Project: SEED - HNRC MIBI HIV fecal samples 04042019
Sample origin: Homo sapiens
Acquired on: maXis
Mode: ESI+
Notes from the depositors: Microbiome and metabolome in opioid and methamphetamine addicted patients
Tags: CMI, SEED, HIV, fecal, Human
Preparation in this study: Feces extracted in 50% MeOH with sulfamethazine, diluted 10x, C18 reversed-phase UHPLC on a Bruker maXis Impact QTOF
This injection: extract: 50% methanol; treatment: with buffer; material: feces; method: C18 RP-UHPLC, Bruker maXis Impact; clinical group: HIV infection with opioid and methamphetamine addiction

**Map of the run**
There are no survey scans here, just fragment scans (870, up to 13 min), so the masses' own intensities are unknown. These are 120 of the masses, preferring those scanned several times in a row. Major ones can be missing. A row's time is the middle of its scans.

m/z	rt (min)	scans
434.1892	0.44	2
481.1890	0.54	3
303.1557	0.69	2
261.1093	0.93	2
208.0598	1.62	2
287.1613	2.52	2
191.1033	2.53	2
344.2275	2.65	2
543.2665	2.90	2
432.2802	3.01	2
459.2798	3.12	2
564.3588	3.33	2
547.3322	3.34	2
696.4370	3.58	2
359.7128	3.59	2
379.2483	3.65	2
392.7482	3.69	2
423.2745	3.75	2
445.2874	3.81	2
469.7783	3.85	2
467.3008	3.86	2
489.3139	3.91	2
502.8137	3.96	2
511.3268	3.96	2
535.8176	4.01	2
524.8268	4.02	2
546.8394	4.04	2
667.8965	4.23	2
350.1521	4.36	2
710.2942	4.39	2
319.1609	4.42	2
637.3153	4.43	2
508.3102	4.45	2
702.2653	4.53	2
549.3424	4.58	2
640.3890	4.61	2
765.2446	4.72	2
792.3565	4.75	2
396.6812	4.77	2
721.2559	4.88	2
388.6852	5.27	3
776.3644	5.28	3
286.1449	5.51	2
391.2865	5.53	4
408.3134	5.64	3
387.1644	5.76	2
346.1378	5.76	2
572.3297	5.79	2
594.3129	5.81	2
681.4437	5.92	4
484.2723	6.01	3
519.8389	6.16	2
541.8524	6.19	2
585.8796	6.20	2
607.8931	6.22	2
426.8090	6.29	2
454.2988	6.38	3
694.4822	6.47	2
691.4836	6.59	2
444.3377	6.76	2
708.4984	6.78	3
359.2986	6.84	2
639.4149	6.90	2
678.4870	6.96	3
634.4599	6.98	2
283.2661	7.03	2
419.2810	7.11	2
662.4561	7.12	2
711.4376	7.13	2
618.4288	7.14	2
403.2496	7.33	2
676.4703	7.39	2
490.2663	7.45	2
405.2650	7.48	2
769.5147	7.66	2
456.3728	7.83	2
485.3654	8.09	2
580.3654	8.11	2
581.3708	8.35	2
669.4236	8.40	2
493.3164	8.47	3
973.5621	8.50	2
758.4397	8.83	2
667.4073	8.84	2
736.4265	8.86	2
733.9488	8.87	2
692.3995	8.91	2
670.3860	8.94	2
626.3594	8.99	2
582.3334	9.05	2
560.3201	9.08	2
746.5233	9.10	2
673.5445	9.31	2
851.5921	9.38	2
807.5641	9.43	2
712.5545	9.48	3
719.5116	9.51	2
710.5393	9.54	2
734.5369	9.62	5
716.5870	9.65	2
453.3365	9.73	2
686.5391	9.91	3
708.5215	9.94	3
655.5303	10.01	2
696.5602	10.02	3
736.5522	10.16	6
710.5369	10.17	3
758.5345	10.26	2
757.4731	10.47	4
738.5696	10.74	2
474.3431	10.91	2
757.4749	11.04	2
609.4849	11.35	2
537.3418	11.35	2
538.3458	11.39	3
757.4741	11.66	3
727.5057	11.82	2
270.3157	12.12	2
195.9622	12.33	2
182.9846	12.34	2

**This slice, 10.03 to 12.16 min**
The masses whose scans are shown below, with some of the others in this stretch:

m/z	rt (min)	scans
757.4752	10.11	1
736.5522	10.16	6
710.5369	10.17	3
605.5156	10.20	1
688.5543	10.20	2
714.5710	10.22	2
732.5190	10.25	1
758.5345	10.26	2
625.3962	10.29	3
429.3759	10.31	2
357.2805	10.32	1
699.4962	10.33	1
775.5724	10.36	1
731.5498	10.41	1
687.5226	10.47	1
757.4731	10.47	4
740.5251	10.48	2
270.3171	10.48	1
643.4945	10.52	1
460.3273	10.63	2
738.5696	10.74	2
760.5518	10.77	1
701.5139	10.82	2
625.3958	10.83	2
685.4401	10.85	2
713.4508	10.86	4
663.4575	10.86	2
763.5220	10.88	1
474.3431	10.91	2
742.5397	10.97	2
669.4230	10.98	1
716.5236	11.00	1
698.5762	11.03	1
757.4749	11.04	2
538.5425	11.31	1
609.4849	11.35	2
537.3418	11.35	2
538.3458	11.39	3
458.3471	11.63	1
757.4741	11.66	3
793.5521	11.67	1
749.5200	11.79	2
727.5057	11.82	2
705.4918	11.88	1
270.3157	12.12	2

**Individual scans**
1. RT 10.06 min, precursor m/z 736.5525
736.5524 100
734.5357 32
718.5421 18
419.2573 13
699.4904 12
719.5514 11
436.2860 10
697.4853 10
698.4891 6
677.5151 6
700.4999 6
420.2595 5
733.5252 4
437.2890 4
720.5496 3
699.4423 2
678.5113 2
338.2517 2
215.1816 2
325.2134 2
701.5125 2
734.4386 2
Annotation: Likely formula C44H75NO6 ([M+Na]+, ion C44H75NNaO6+). This scan alone may not settle the call.
Annotated peaks: 338.2517 C16H36NO6+; 419.2573 C26H36NaO3+; 436.2860 C26H39NNaO3+; 718.5421 C44H73NNaO5+ (H2O lost); 736.5524 C44H75NNaO6+ precursor

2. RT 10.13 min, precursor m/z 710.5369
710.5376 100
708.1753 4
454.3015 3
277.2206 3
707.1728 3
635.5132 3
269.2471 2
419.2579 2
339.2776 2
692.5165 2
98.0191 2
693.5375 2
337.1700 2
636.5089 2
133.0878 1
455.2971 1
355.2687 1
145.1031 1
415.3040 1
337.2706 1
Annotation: Best ion formula, uncertain: C44H72NO6+. This scan alone may not settle the call.

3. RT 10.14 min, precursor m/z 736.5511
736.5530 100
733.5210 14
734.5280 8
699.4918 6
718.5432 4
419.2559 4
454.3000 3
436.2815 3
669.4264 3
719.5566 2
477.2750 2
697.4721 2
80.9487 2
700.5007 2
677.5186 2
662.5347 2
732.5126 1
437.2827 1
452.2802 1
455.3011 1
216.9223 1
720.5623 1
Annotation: Best ion formula, uncertain: C44H75NNaO6+. This scan alone may not settle the call.

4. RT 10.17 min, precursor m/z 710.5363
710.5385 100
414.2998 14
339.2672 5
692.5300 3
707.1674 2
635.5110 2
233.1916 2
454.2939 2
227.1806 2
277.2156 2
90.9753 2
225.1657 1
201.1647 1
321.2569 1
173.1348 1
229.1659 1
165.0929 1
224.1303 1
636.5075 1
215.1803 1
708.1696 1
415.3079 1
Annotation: Tentatively CCCCCCCCCCCCCCCC(=O)OC1CCC2(C)C(CCC3C2CC(O)C2(C)C(C(C)CCC(=O)NCC(=O)O)CCC32)C1 or a related isomer (C42H73NO6, [M+Na]+). Another ion of the same compound would help confirm this.
Annotated peaks: 201.1647 C15H21+; 215.1803 C16H23+; 225.1657 C17H21+; 227.1806 C17H23+; 233.1916 C16H25O+; 454.2939 C26H41NNaO4+; 710.5385 C42H73NNaO6+ precursor

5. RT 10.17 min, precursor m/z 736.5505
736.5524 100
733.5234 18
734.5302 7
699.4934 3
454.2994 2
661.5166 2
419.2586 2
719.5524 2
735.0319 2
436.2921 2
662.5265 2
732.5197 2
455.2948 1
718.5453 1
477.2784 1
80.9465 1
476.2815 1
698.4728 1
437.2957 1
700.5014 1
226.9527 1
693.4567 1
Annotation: Best ion formula, uncertain: C44H75NNaO6+. This scan alone may not settle the call.

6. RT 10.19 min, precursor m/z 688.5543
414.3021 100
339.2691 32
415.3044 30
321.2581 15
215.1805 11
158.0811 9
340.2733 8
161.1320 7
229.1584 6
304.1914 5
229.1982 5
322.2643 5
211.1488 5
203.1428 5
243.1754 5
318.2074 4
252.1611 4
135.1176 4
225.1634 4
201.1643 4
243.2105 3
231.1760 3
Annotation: Appears at about the same time as scan 4, and the two masses fit one molecule, C42H73NO6, as [M+Na]+ there and [M+H]+ here. Tentatively CCCCCCCCCCCCCCCC(=O)OC1CCC2(C)C(CCC3C2CC(O)C2(C)C(C(C)CCC(=O)NCC(=O)O)CCC32)C1 or a related isomer (C42H73NO6, [M+H]+).
Annotated peaks: 135.1176 C10H15+; 158.0811 C7H12NO3+; 161.1320 C12H17+; 203.1428 C14H19O+; 211.1488 C16H19+; 215.1805 C16H23+; 229.1584 C16H21O+; 243.1754 C17H23O+; 252.1611 C14H22NO3+; 304.1914 C18H26NO3+; 318.2074 C19H28NO3+; 321.2581 C24H33+; 339.2691 C24H35O+; 414.3021 C26H40NO3+

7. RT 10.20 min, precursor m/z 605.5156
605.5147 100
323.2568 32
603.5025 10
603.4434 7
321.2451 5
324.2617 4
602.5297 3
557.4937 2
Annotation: Likely formula C36H70O5 ([M+Na]+, ion C36H70NaO5+). Another ion of the same compound would help confirm this.
Annotated peaks: 321.2451 C20H33O3+; 557.4937 C35H66NaO3+ (CH4O2 lost); 605.5147 C36H70NaO5+ precursor

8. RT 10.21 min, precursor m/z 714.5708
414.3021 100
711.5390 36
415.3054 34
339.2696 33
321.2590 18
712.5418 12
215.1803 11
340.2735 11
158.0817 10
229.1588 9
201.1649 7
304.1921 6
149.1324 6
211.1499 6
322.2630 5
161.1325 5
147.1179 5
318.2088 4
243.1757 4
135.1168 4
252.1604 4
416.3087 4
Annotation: Elutes with scan 1, and the two masses fit one molecule, C44H75NO6, as [M+Na]+ there and [M+H]+ here. So this ion is probably C44H76NO6+.
Annotated peaks: 147.1179 C11H15+; 149.1324 C11H17+; 158.0817 C7H12NO3+; 161.1325 C12H17+; 201.1649 C15H21+; 211.1499 C16H19+; 215.1803 C16H23+; 229.1588 C16H21O+; 304.1921 C18H26NO3+; 318.2088 C19H28NO3+; 321.2590 C24H33+; 339.2696 C24H35O+; 414.3021 C26H40NO3+

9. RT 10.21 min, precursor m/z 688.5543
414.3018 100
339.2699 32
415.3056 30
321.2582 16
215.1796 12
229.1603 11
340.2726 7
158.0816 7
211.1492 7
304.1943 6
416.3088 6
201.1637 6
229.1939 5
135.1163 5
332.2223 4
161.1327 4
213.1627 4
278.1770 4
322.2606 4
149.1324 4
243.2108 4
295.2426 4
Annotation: Elutes with scan 4, and together they fit one molecule, C42H73NO6, as [M+Na]+ there and [M+H]+ here. The ion is then C42H74NO6+.
Annotated peaks: 135.1163 C10H15+; 158.0816 C7H12NO3+; 161.1327 C12H17+; 201.1637 C15H21+; 211.1492 C16H19+; 213.1627 C16H21+; 215.1796 C16H23+; 229.1603 C16H21O+; 229.1939 C17H25+; 278.1770 C16H24NO3+; 321.2582 C24H33+; 332.2223 C20H30NO3+; 339.2699 C24H35O+; 414.3018 C26H40NO3+
Ranked candidates for C42H73NO6 [M+H]+: CCCCCCCCCCCCCCCC(=O)OC1CCC2(C)C(CCC3C2CC(O)C2(C)C(C(C)CCC(=O)NCC(=O)O)CCC32)C1 (0.45); something else (0.55)

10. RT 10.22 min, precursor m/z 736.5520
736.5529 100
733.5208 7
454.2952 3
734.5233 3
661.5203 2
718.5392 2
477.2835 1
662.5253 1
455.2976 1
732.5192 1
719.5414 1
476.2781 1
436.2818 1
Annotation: Best ion formula, uncertain: C44H75NNaO6+. This scan alone may not settle the call.

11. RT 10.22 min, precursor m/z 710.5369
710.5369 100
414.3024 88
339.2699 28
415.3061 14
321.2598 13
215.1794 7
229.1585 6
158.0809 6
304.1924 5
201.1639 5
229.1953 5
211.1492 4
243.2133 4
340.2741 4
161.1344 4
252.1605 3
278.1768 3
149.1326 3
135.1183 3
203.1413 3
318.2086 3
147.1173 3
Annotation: Tentatively CCCCCCCCCCCCCCCC(=O)OC1CCC2(C)C(CCC3C2CC(O)C2(C)C(C(C)CCC(=O)NCC(=O)O)CCC32)C1 or a related isomer (C42H73NO6, [M+Na]+). Another ion of the same compound would help confirm this.
Annotated peaks: 158.0809 C7H12NO3+; 201.1639 C15H21+; 211.1492 C16H19+; 215.1794 C16H23+; 229.1585 C16H21O+; 229.1953 C17H25+; 304.1924 C18H26NO3+; 321.2598 C24H33+; 339.2699 C24H35O+; 414.3024 C26H40NO3+; 710.5369 C42H73NNaO6+ precursor

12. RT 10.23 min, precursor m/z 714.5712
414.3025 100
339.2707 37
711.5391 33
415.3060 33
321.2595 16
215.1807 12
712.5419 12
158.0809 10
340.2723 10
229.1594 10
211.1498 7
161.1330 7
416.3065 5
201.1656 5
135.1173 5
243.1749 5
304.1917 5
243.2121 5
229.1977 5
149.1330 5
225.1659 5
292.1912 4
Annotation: Appears at about the same time as scan 1, and together they fit one molecule, C44H75NO6, as [M+Na]+ there and [M+H]+ here. The ion is then C44H76NO6+.
Annotated peaks: 135.1173 C10H15+; 149.1330 C11H17+; 158.0809 C7H12NO3+; 161.1330 C12H17+; 211.1498 C16H19+; 215.1807 C16H23+; 229.1594 C16H21O+; 243.1749 C17H23O+; 243.2121 C18H27+; 304.1917 C18H26NO3+; 321.2595 C24H33+; 339.2707 C24H35O+; 414.3025 C26H40NO3+

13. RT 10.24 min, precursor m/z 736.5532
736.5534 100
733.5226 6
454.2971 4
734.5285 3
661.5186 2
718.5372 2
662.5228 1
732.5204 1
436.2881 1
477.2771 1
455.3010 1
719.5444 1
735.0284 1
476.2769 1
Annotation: Best ion formula, uncertain: C44H75NNaO6+. This scan alone may not settle the call.

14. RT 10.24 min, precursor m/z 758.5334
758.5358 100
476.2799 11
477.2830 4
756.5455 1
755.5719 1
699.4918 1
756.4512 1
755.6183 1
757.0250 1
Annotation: Formula candidates: C41H77NO9P+, score 0.13. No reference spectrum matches.

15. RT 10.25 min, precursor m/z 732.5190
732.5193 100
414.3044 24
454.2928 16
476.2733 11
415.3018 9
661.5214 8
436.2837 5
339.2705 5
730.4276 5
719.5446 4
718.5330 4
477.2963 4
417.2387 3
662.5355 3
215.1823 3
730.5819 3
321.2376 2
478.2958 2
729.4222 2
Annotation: Likely formula C44H71NO6 ([M+Na]+, ion C44H71NNaO6+). Another ion of the same compound would help confirm this.
Annotated peaks: 321.2376 C18H34NaO3+; 339.2705 C24H35O+; 417.2387 C26H34NaO3+; 476.2733 C28H39NNaO4+; 732.5193 C44H71NNaO6+ precursor

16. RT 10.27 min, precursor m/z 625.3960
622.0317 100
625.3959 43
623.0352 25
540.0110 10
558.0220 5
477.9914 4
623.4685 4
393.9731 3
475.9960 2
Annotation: Best ion formula, uncertain: C32H58NaO10+. Another ion of the same compound would help confirm this. Much of the strong signal is not assigned to this ion.

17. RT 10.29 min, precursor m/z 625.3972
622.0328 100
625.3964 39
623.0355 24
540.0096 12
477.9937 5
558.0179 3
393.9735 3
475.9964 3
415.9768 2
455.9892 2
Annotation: Best ion formula, uncertain: C32H58NaO10+. Another ion of the same compound would help confirm this. Much of the strong signal is not assigned to this ion.

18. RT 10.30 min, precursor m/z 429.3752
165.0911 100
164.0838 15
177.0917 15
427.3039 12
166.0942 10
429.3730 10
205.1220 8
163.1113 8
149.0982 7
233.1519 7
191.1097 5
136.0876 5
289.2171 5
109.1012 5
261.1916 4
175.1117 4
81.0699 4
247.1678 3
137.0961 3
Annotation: Likely formula C29H48O2 ([M+H]+, ion C29H49O2+). Class: Prenol lipids.
Annotated peaks: 109.1012 C8H13+; 163.1113 C11H15O+; 165.0911 C10H13O2+; 177.0917 C11H13O2+; 205.1220 C13H17O2+; 233.1519 C15H21O2+; 289.2171 C19H29O2+; 429.3730 C29H49O2+ precursor

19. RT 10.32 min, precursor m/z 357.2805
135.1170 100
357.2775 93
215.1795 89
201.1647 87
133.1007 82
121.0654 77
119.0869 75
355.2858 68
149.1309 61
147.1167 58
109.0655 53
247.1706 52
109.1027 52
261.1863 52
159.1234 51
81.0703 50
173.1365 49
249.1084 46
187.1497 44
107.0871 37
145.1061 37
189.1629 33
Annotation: Best ion formula, uncertain: C24H37O2+.
Annotated peaks: 81.0703 C6H9+; 109.0655 C7H9O+; 119.0869 C9H11+; 121.0654 C8H9O+; 135.1170 C10H15+; 147.1167 C11H15+; 149.1309 C11H17+; 187.1497 C14H19+; 189.1629 C14H21+; 201.1647 C15H21+; 215.1795 C16H23+; 247.1706 C16H23O2+; 261.1863 C17H25O2+ (C7H12 lost); 357.2775 C24H37O2+ precursor

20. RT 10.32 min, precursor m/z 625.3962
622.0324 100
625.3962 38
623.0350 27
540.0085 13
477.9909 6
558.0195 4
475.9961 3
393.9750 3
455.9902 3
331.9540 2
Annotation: Ion formula C32H58NaO10+; adduct and structure open. Another ion of the same compound would help confirm this. Much of the strong signal is not assigned to this ion.

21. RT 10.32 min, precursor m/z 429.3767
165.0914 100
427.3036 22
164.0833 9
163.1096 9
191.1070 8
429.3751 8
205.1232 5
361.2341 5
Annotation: Ion formula C29H49O2+; adduct and structure open. This scan alone may not settle the call.
Annotated peaks: 165.0914 C10H13O2+; 191.1070 C12H15O2+; 205.1232 C13H17O2+; 429.3751 C29H49O2+ precursor

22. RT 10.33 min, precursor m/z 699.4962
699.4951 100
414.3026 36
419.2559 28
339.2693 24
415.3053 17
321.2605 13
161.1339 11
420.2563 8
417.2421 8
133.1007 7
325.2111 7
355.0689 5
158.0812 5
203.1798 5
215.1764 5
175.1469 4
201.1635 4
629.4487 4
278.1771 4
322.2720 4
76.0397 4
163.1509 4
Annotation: Fragments with one fitting formula: 76.0397 C2H6NO2+. Formula: undetermined. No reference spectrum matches.

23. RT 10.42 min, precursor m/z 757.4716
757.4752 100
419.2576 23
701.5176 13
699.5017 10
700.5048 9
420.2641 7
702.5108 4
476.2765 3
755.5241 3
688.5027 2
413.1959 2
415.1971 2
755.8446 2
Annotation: Ion formula C38H70NaO13+; adduct and structure open. Another ion of the same compound would help confirm this.

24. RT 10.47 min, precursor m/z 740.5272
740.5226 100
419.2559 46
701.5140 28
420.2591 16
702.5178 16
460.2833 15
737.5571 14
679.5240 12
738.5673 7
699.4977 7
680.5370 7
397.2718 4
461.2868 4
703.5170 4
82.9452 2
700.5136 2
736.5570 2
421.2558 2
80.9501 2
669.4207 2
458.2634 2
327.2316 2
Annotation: Formula candidates: C41H75NO8P+, score 0.10. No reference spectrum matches.

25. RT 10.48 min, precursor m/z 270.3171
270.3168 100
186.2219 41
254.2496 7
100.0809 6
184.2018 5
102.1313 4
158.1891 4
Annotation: Ion formula C18H40N+; adduct and structure open. Class: Organonitrogen compounds. This scan alone may not settle the call.
Annotated peaks: 158.1891 C10H24N+; 186.2219 C12H28N+ (C6H12 lost); 270.3168 C18H40N+ precursor

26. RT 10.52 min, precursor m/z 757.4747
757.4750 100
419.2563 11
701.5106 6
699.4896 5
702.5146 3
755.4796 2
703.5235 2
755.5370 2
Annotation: Best ion formula, uncertain: C38H70NaO13+. Another ion of the same compound would help confirm this.

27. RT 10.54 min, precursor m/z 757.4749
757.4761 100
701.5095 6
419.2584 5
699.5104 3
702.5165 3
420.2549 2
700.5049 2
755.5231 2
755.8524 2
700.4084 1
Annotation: Best ion formula, uncertain: C38H70NaO13+. Another ion of the same compound would help confirm this.

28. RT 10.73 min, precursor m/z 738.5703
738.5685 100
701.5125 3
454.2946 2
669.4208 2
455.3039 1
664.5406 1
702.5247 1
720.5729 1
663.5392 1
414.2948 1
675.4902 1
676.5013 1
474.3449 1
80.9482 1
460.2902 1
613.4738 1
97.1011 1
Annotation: Best ion formula, uncertain: C44H77NNaO6+. Another ion of the same compound would help confirm this.
Annotated peaks: 97.1011 C7H13+; 454.2946 C26H41NNaO4+; 613.4738 C37H66NaO5+; 738.5685 C44H77NNaO6+ precursor

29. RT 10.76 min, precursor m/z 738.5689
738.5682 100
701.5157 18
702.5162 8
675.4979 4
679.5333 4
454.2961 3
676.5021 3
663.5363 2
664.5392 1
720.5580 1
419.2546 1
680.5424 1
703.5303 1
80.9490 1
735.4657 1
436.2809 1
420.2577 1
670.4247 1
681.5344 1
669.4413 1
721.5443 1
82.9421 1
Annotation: Best ion formula, uncertain: C44H77NNaO6+. Class: Steroids and steroid derivatives. Another ion of the same compound would help confirm this.
Annotated peaks: 436.2809 C26H39NNaO3+; 454.2961 C26H41NNaO4+; 679.5333 C44H71O5+; 720.5580 C44H75NNaO5+ (H2O lost); 738.5682 C44H77NNaO6+ precursor

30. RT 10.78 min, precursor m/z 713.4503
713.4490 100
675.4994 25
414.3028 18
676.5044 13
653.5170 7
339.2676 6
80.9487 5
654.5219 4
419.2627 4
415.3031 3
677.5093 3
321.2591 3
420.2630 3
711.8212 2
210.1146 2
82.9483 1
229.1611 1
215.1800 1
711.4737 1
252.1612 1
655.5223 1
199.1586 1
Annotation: Best ion formula, uncertain: C36H66NaO12+. Another ion of the same compound would help confirm this.

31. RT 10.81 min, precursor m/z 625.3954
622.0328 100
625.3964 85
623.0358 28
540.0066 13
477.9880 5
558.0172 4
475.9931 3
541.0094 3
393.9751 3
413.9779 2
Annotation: Ion formula C32H58NaO10+; adduct and structure open. Another ion of the same compound would help confirm this. Much of the strong signal is not assigned to this ion.

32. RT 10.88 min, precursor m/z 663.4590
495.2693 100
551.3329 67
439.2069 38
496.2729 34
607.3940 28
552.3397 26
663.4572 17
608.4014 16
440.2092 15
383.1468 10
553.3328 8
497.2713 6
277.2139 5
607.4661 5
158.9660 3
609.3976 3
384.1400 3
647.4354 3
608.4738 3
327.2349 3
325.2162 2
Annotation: Neutral formula C42H63O4P ([M+H]+); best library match Tris(2,4-di-tert-butylphenyl)phosphate, SMILES CC(C)(C)c1ccc(OP(=O)(Oc2ccc(C(C)(C)C)cc2C(C)(C)C)Oc2ccc(C(C)(C)C)cc2C(C)(C)C)c(C(C)(C)C)c1.
Annotated peaks: 439.2069 C26H32O4P+; 495.2693 C30H40O4P+; 551.3329 C34H48O4P+; 607.3940 C38H56O4P+ (C4H8 lost); 663.4572 C42H64O4P+ precursor

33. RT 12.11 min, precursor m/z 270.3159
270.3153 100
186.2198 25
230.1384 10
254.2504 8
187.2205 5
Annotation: Ion formula C18H40N+; adduct and structure open.
Annotated peaks: 186.2198 C12H28N+ (C6H12 lost); 270.3153 C18H40N+ precursor

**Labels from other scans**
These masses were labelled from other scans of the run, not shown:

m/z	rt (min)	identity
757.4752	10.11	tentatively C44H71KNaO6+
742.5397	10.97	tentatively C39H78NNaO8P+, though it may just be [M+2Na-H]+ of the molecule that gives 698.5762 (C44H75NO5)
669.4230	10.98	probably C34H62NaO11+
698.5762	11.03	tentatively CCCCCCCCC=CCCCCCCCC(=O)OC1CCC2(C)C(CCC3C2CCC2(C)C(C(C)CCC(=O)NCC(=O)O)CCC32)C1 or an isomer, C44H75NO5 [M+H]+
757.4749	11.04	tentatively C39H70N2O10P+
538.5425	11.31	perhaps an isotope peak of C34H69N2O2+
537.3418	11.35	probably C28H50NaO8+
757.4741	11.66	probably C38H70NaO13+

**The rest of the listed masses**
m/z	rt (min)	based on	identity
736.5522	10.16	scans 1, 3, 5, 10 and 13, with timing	probably [M+Na]+ of the molecule that gives 714.5710 (C44H75NO6)
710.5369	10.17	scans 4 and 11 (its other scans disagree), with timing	probably [M+Na]+ of the molecule that gives 688.5543 (C42H73NO6)
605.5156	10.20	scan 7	probably C36H70O5 [M+Na]+
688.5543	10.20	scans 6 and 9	tentatively CCCCCCCCCCCCCCCC(=O)OC1CCC2(C)C(CCC3C2CC(O)C2(C)C(C(C)CCC(=O)NCC(=O)O)CCC32)C1 or an isomer, C42H73NO6 [M+H]+
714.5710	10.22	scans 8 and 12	probably C44H75NO6 [M+H]+
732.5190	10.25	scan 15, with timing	probably C44H71NO6 [M+Na]+, though it may just be [M+2Na-H]+ of the molecule that gives 688.5543 (C42H73NO6)
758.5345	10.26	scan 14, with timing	probably [M+2Na-H]+ of the molecule that gives 714.5710 (C44H75NO6)
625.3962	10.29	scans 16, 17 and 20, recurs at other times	tentatively C32H58NaO10+ (the spectrum may be mixed) (perhaps background, or a peak's tail)
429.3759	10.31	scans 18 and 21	probably C29H48O2 [M+H]+
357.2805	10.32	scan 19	tentatively C24H37O2+
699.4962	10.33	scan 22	unknown
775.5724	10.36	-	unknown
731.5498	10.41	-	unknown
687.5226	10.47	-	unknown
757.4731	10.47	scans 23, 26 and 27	probably C38H70NaO13+
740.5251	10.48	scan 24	unknown
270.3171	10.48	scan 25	probably C18H40N+
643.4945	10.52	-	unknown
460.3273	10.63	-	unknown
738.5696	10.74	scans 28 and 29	tentatively C44H77NNaO6+
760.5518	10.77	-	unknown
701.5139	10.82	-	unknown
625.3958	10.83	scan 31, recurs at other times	probably C32H58NaO10+ (the spectrum may be mixed) (perhaps background, or a peak's tail)
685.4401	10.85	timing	probably [M+Na]+ of the molecule that gives 663.4575 (putatively Tris(2,4-di-tert-butylphenyl)phosphate), usually a lab contaminant
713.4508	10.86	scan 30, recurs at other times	tentatively C36H66NaO12+ (perhaps background, or a peak's tail)
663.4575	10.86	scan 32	putatively Tris(2,4-di-tert-butylphenyl)phosphate, C42H63O4P [M+H]+, usually a lab contaminant
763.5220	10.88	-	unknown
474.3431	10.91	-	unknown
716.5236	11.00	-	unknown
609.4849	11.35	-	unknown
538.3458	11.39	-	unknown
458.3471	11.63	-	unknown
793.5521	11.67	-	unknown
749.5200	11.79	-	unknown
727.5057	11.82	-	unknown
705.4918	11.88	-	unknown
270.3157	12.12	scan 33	C18H40N+

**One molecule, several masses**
- At 10.20 min, 2 masses probably come from one molecule, tentatively CCCCCCCCCCCCCCCC(=O)OC1CCC2(C)C(CCC3C2CC(O)C2(C)C(C(C)CCC(=O)NCC(=O)O)CCC32)C1 or an isomer (C42H73NO6): 688.5543 [M+H]+ and 710.5369 [M+Na]+.
- At 10.22 min, 3 masses probably come from one molecule, C44H75NO6: 714.5710 [M+H]+, 736.5522 [M+Na]+ and 758.5345 [M+2Na-H]+.
- At 10.86 min, 2 masses probably come from one molecule, putatively Tris(2,4-di-tert-butylphenyl)phosphate (C42H63O4P), usually a lab contaminant: 663.4575 [M+H]+ and 685.4401 [M+Na]+.